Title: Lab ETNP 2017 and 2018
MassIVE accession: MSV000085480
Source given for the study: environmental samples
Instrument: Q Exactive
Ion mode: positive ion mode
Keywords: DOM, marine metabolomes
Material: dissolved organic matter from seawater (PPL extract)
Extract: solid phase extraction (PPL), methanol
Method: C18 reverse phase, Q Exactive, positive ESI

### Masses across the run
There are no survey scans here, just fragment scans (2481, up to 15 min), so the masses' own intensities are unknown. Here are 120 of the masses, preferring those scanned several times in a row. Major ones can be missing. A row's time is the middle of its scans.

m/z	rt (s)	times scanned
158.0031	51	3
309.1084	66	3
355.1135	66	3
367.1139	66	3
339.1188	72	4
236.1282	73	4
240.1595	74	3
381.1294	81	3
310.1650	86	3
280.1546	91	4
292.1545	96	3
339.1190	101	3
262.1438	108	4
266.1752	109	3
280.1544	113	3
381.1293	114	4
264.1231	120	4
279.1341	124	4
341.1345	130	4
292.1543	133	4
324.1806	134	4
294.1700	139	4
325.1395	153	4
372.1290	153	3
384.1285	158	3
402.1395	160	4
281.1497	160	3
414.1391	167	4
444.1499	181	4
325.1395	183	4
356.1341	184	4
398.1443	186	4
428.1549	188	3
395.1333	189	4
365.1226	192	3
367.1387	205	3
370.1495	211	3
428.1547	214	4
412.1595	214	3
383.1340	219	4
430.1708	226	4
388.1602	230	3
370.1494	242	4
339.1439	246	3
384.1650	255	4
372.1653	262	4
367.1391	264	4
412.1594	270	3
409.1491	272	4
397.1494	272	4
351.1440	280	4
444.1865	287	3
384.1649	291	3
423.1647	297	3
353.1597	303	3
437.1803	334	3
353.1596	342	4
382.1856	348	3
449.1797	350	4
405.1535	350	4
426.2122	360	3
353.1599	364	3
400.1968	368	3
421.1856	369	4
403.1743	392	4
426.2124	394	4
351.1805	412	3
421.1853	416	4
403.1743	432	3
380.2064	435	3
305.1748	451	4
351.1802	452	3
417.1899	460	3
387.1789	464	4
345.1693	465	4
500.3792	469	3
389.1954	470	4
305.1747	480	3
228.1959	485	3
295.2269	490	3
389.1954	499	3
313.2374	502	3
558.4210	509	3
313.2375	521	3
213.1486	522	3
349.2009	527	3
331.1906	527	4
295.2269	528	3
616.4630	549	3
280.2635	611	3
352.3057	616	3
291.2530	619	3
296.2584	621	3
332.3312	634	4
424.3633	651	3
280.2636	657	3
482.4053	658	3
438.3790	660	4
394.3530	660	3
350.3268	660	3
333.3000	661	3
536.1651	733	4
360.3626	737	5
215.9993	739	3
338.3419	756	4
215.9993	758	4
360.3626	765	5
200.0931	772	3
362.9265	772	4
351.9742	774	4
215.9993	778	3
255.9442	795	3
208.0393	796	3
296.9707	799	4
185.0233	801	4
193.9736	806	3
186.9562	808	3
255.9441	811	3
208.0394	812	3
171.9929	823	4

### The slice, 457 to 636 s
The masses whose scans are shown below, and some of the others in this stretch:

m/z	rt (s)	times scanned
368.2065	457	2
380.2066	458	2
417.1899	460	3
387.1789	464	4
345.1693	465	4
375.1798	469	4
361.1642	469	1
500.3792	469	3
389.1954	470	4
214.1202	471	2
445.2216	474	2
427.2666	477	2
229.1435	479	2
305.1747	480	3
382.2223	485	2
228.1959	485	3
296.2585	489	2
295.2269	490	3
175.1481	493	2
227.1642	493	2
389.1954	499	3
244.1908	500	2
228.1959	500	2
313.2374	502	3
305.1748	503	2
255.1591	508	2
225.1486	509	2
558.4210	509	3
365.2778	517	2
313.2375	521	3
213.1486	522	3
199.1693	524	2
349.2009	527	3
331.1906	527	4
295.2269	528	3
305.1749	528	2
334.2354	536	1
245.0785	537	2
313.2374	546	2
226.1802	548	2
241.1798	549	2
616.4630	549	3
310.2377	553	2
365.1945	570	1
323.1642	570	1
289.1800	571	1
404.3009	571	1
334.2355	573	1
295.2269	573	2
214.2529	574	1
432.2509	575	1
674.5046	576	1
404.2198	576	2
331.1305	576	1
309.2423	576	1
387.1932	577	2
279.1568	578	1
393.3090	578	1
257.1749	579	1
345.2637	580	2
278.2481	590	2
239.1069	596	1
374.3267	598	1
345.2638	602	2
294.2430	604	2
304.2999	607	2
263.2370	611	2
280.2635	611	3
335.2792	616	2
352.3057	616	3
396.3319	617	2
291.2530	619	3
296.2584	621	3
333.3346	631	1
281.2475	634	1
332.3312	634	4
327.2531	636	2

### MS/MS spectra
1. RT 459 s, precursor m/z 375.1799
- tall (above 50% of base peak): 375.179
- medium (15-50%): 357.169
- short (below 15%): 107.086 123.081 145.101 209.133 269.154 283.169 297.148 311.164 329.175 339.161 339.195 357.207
Likely formula C21H26O6 ([M+H]+, ion C21H27O6+). Estimated probability 0.81.
Peaks: 107.086: C8H11+ | 123.081: C8H11O+ | 145.101: C11H13+ | 209.133: C16H17+ | 269.154: C18H21O2+ | 283.169: C19H23O2+ loss of C2H4O4 | 297.148: C19H21O3+ loss of C2H6O3 | 311.164: C20H23O3+ loss of CH2O2 + H2O | 329.175: C20H25O4+ loss of CH2O2 | 375.179: C21H27O6+ (precursor)

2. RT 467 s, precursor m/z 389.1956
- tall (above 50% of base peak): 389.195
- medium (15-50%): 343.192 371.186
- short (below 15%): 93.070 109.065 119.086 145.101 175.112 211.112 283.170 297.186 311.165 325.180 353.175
Likely formula C22H28O6 ([M+H]+, ion C22H29O6+). Estimated probability 0.83.
Peaks: 93.070: C7H9+ | 109.065: C7H9O+ | 119.086: C9H11+ | 145.101: C11H13+ | 175.112: C12H15O+ | 211.112: C15H15O+ | 283.170: C19H23O2+ | 311.165: C20H23O3+ loss of C2H6O3 | 325.180: C21H25O3+ loss of CH2O2 + H2O | 353.175: C22H25O4+ loss of 2 H2O | 371.186: C22H27O5+ loss of H2O | 389.195: C22H29O6+ (precursor)

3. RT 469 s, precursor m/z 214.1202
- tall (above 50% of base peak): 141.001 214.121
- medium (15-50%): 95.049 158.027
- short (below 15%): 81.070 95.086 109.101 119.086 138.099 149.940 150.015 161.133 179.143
The ion is C12H17NNaO+. Another ion of the same compound would help confirm this.

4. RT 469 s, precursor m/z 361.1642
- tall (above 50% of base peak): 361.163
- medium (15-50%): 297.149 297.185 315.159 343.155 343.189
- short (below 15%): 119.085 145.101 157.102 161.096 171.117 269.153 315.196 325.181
Likely formula C20H24O6 ([M+H]+, ion C20H25O6+). Estimated probability 0.74.
Peaks: 119.085: C9H11+ | 145.101: C11H13+ | 157.102: C12H13+ | 161.096: C11H13O+ | 171.117: C13H15+ | 269.153: C18H21O2+ loss of C2H4O4 | 297.149: C19H21O3+ loss of CH2O2 + H2O | 315.159: C19H23O4+ loss of CH2O2 | 343.155: C20H23O5+ loss of H2O | 361.163: C20H25O6+ (precursor)

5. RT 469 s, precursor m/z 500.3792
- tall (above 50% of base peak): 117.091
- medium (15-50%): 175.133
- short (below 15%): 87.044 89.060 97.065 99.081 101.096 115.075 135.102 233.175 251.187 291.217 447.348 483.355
Likely PPG (8), CC(O)COC(C)COC(C)COC(C)COC(C)COC(C)COC(C)COC(C)CO (C24H50O9, [M+NH4]+). Estimated probability 0.77.
Ranked candidates for C24H50O9 [M+NH4]+: PPG (8), CC(O)COC(C)COC(C)COC(C)COC(C)COC(C)COC(C)COC(C)CO: 77% | OCCCOCCCOCCCOCCCOCCCOCCCOCCCOCCCO: 5% | CC(O)COC(C)COC(C)COC(C)COCC(C)OCC(C)OCC(C)OCC(C)O: 4% | something else: 14%
Peaks: 99.081: C6H11O+ | 115.075: C6H11O2+ | 117.091: C6H13O2+ | 175.133: C9H19O3+ | 233.175: C12H25O4+

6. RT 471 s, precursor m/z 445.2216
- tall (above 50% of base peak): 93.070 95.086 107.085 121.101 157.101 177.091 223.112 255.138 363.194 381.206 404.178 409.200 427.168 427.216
Tentative composition C25H33O7+. Estimated probability 0.57.
Peaks: 93.070: C7H9+ | 95.086: C7H11+ | 107.085: C8H11+ | 121.101: C9H13+ | 157.101: C12H13+ | 177.091: C11H13O2+ | 223.112: C16H15O+ | 255.138: C17H19O2+ | 381.206: C24H29O4+ loss of CH2O2 + H2O | 409.200: C25H29O5+ loss of 2 H2O

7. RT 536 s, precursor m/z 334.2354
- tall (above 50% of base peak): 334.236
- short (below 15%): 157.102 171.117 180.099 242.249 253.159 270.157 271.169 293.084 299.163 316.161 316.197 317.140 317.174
The ion is C18H33NNaO3+. Another ion of the same compound would help confirm this.

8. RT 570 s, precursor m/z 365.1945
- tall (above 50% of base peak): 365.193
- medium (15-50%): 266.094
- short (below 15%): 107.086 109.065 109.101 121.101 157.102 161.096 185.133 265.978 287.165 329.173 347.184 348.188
Neutral losses: H2O to 347.184, 2 H2O to 329.173. Low-mass fragments fit 157.102 C12H13+, 121.101 C9H13+, 109.101 C8H13+, 109.065 C7H9O+, 107.086 C8H11+.

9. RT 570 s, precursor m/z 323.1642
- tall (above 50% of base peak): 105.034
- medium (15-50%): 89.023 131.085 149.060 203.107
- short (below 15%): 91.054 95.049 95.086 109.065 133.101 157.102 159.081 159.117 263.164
Likely formula C21H22O3 ([M+H]+, ion C21H23O3+). Estimated probability 0.73.
Peaks: 89.023: C3H5O3+ | 91.054: C7H7+ | 95.049: C6H7O+ | 95.086: C7H11+ | 105.034: C7H5O+ | 109.065: C7H9O+ | 131.085: C10H11+ | 133.101: C10H13+ | 149.060: C9H9O2+ | 157.102: C12H13+ | 159.081: C11H11O+ | 159.117: C12H15+ | 203.107: C13H15O2+

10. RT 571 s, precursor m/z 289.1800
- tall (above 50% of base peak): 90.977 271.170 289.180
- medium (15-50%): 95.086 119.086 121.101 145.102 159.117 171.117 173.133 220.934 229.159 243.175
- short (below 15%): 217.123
The ion is C18H25O3+. Estimated probability 0.97.
Peaks: 95.086: C7H11+ | 119.086: C9H11+ | 121.101: C9H13+ | 145.102: C11H13+ | 159.117: C12H15+ | 171.117: C13H15+ | 173.133: C13H17+ | 217.123: C14H17O2+ loss of C4H8O | 229.159: C16H21O+ loss of C2H4O2 | 243.175: C17H23O+ loss of CH2O2 | 271.170: C18H23O2+ loss of H2O | 289.180: C18H25O3+ (precursor)

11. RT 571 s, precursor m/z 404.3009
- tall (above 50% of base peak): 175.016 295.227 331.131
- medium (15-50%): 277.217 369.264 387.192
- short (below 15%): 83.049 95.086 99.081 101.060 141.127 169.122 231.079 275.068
The ion is C21H42NO6+. A better scan would help confirm this. Some main peaks are unassigned, so the spectrum may be mixed.

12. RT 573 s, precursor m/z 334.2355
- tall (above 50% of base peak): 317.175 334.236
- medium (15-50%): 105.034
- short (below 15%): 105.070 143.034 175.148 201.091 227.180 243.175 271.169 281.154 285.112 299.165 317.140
The ion is C18H33NNaO3+. Another ion of the same compound would help confirm this.

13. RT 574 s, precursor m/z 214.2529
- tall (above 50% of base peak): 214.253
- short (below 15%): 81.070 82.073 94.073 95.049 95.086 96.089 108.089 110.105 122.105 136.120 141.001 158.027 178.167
Tentative composition C14H32N+.

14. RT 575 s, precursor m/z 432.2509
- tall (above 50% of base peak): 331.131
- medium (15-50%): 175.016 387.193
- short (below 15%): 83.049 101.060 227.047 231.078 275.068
Tentative composition C21H39NO6P+. Another ion of the same compound would help confirm this. Estimated probability 0.50.
Peaks: 83.049: C5H7O+ | 175.016: C6H8O4P+ | 231.078: C10H16O4P+ | 275.068: C11H16O6P+ | 331.131: C15H24O6P+ | 387.193: C19H32O6P+ loss of C2H7N

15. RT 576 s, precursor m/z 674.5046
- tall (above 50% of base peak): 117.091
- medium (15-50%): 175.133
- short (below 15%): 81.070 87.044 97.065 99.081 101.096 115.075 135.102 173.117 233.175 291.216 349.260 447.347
Likely PPG (11), CC(O)COC(C)COC(C)COC(C)COC(C)COC(C)COC(C)COC(C)COC(C)COC(C)COC(C)CO (C33H68O12, [M+NH4]+). Estimated probability 0.71. Likely class: Organooxygen compounds.
Ranked candidates for C33H68O12 [M+NH4]+: PPG (11), CC(O)COC(C)COC(C)COC(C)COC(C)COC(C)COC(C)COC(C)COC(C)COC(C)COC(C)CO: 71% | something else: 29%
Peaks: 101.096: C6H13O+ | 115.075: C6H11O2+ | 117.091: C6H13O2+ | 175.133: C9H19O3+ | 233.175: C12H25O4+

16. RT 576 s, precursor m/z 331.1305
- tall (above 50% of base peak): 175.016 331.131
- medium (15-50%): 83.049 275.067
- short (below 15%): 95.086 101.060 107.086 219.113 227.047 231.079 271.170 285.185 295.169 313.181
Tentative composition C12H24N2NaO5S+. The call may need more than this one scan. Estimated probability 0.69.
Peaks: 83.049: C5H7O+ | 101.060: C5H9O2+ | 107.086: C8H11+ | 227.047: C7H12N2NaO3S+ | 231.079: C9H15N2O3S+ | 275.067: C8H16N2NaO5S+ loss of C4H8 | 331.131: C12H24N2NaO5S+ (precursor)

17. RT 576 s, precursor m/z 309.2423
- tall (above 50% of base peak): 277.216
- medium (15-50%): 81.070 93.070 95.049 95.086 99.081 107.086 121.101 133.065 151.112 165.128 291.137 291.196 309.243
Tentatively the lipid FA 18:3;O methyl ester (C19H32O3, [M+H]+). Estimated probability 0.70.
Peaks: 81.070: C6H9+ | 93.070: C7H9+ | 95.049: C6H7O+ | 95.086: C7H11+ | 99.081: C6H11O+ | 107.086: C8H11+ | 121.101: C9H13+ | 133.065: C9H9O+ | 151.112: C10H15O+ | 165.128: C11H17O+ | 277.216: C18H29O2+ loss of CH4O | 309.243: C19H33O3+ (precursor)

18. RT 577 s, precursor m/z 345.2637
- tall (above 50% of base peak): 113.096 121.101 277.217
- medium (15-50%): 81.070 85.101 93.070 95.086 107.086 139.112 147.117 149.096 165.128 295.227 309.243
Tentatively the lipid FA 18:1;O3 methyl ester (C19H36O5, [M+H]+). Estimated probability 0.54.
Peaks: 81.070: C6H9+ | 85.101: C6H13+ | 93.070: C7H9+ | 95.086: C7H11+ | 107.086: C8H11+ | 113.096: C7H13O+ | 121.101: C9H13+ | 139.112: C9H15O+ | 147.117: C11H15+ | 149.096: C10H13O+ | 165.128: C11H17O+ | 277.217: C18H29O2+ | 295.227: C18H31O3+ | 309.243: C19H33O3+ loss of 2 H2O

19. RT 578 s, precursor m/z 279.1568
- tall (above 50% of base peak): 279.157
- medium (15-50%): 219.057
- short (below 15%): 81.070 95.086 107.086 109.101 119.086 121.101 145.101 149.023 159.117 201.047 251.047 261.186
Tentative composition C14H24NaO4+.

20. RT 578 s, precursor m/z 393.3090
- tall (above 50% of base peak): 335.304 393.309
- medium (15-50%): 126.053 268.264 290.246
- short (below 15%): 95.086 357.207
Likely Myristamidopropyl betaine, CCCCCCCCCCCCCC(=O)NCCC[N+](C)(C)CC(=O)[O-] or a close isomer (C21H42N2O3, [M+Na]+). Estimated probability 0.74. Likely class: Carboxylic acids and derivatives.
Peaks: 126.053: C4H9NNaO2+ | 268.264: C17H34NO+ | 290.246: C17H33NNaO+ | 335.304: C19H40N2NaO+ loss of C2H2O2 | 393.309: C21H42N2NaO3+ (precursor)

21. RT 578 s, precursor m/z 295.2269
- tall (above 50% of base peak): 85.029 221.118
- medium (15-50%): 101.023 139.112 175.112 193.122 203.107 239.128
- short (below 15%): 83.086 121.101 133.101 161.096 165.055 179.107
The ion is C18H31O3+. A better scan would help confirm this. Estimated probability 0.98.
Peaks: 83.086: C6H11+ | 85.029: C4H5O2+ | 101.023: C4H5O3+ | 121.101: C9H13+ | 133.101: C10H13+ | 139.112: C9H15O+ | 161.096: C11H13O+ | 179.107: C11H15O2+ | 193.122: C12H17O2+

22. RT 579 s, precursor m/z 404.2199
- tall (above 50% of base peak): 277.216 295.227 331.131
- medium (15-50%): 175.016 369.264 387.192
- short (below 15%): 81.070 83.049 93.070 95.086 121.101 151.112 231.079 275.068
Neutral losses: NH3 to 387.192. Low-mass fragments fit 151.112 C10H15O+, 95.086 C7H11+, 83.049 C5H7O+.

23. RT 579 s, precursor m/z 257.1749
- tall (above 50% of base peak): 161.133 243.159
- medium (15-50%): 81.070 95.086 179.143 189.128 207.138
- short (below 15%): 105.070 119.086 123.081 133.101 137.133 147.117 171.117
Tentatively the lipid FA 13:2;O2 methyl ester (C14H24O4, [M+H]+). Estimated probability 0.56.
Peaks: 81.070: C6H9+ | 95.086: C7H11+ | 105.070: C8H9+ | 119.086: C9H11+ | 123.081: C8H11O+ | 133.101: C10H13+ | 137.133: C10H17+ | 147.117: C11H15+ | 161.133: C12H17+ | 171.117: C13H15+ | 179.143: C12H19O+ loss of C2H6O3 | 189.128: C13H17O+ | 207.138: C13H19O2+ | 243.159: C13H23O4+ loss of CH2

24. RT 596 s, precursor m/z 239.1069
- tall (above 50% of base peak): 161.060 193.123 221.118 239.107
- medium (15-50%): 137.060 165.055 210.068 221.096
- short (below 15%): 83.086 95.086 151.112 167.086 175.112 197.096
The ion is C16H15O2+.

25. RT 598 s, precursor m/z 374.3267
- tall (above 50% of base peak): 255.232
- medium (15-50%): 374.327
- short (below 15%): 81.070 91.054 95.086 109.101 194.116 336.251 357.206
Likely bis(2-hydroxyethyl)-methyl-(2-tetradecanoyloxyethyl)azanium, CCCCCCCCCCCCCC(=O)OCC[N+](C)(CCO)CCO or a close isomer (C21H44NO4, [M]+). Estimated probability 0.71.
Peaks: 255.232: C16H31O2+ | 374.327: C21H44NO4+ (precursor)

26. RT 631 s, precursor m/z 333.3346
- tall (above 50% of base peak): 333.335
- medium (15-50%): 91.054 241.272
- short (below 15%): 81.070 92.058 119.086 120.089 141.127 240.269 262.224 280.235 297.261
The ion is C23H42N+. What was isolated is the M+1 isotope of that ion. Estimated probability 0.98.

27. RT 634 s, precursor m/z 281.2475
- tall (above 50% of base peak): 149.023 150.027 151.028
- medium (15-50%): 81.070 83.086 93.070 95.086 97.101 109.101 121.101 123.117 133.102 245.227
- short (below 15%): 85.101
The ion is C18H33O2+. Estimated probability 1.00.
Peaks: 81.070: C6H9+ | 83.086: C6H11+ | 85.101: C6H13+ | 93.070: C7H9+ | 95.086: C7H11+ | 97.101: C7H13+ | 109.101: C8H13+ | 121.101: C9H13+ | 123.117: C9H15+ | 133.102: C10H13+ | 245.227: C18H29+ loss of 2 H2O

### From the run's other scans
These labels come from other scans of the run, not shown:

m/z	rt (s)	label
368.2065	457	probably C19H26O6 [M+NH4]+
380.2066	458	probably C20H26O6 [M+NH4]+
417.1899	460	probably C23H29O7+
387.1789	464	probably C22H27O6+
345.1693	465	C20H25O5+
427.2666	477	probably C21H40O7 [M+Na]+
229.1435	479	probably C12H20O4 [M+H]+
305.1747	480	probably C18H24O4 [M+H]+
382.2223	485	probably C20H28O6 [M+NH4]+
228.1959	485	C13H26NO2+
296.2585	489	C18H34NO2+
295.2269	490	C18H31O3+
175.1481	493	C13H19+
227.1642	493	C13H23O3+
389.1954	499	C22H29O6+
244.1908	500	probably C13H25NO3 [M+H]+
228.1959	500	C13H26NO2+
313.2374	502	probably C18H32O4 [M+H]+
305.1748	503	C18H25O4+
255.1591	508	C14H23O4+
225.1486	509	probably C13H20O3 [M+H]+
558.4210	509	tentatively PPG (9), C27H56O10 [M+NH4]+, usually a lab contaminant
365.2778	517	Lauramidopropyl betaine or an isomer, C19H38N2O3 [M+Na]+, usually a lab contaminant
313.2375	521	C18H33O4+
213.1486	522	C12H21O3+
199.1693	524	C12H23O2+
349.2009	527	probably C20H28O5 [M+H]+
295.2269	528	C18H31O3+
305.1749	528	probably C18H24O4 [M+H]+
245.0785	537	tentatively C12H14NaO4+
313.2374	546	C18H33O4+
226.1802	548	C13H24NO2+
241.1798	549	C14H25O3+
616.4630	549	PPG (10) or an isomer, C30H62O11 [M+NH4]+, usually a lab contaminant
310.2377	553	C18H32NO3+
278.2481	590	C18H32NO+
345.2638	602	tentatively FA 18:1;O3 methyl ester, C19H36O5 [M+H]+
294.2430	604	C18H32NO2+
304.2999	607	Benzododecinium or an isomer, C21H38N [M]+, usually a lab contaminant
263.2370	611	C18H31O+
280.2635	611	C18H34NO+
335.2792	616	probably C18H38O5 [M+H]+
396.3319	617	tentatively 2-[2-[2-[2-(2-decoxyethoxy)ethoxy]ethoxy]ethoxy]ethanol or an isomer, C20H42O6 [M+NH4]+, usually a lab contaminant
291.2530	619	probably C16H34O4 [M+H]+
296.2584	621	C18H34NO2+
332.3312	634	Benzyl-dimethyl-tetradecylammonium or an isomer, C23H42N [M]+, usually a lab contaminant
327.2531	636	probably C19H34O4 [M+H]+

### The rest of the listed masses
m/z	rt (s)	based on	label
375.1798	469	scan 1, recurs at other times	probably C21H26O6 [M+H]+ (perhaps background, or a peak's tail)
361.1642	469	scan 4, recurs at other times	probably C20H24O6 [M+H]+ (perhaps background, or a peak's tail)
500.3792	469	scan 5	likely PPG (8), C24H50O9 [M+NH4]+, usually a lab contaminant
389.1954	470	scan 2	probably C22H28O6 [M+H]+
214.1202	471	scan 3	probably C12H17NNaO+
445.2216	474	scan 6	tentatively C25H33O7+
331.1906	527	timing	probably [M+H-H2O]+ of the molecule that gives 349.2009 (C20H28O5)
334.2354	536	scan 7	probably C18H33NNaO3+
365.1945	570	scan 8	no label
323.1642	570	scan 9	probably C21H22O3 [M+H]+
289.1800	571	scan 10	C18H25O3+
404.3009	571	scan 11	probably C21H42NO6+ (the spectrum may be mixed)
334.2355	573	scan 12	probably C18H33NNaO3+
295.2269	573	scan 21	probably C18H31O3+
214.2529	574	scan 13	tentatively C14H32N+
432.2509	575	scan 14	tentatively C21H39NO6P+
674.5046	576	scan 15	likely PPG (11), C33H68O12 [M+NH4]+, usually a lab contaminant
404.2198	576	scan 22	no label
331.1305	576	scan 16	tentatively C12H24N2NaO5S+
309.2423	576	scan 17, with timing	tentatively FA 18:3;O methyl ester, C19H32O3 [M+H]+, though it may just be [M+H-2H2O]+ of the molecule that gives 345.2637 (tentatively FA 18:1;O3 methyl ester)
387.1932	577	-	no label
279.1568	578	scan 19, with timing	probably [M+Na]+ of the molecule that gives 257.1749 (tentatively FA 13:2;O2 methyl ester)
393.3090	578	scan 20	likely Myristamidopropyl betaine or an isomer, C21H42N2O3 [M+Na]+, usually a lab contaminant
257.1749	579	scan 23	tentatively FA 13:2;O2 methyl ester, C14H24O4 [M+H]+
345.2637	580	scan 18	tentatively FA 18:1;O3 methyl ester, C19H36O5 [M+H]+
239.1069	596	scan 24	probably C16H15O2+
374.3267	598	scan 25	likely bis(2-hydroxyethyl)-methyl-(2-tetradecanoyloxyethyl)azanium or an isomer, C21H44NO4 [M]+, usually a lab contaminant
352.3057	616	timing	probably [M+NH4]+ of the molecule that gives 335.2792 (C18H38O5)
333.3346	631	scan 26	perhaps an isotope peak of C23H42N+
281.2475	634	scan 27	C18H33O2+

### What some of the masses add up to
- At 527 s, 2 masses probably come from one molecule, C20H28O5: 349.2009 [M+H]+ and 331.1906 [M+H-H2O]+.
- At 579 s, 2 masses probably come from one molecule, tentatively FA 13:2;O2 methyl ester (C14H24O4): 257.1749 [M+H]+ and 279.1568 [M+Na]+.
- At 616 s, 2 masses probably come from one molecule, C18H38O5: 335.2792 [M+H]+ and 352.3057 [M+NH4]+.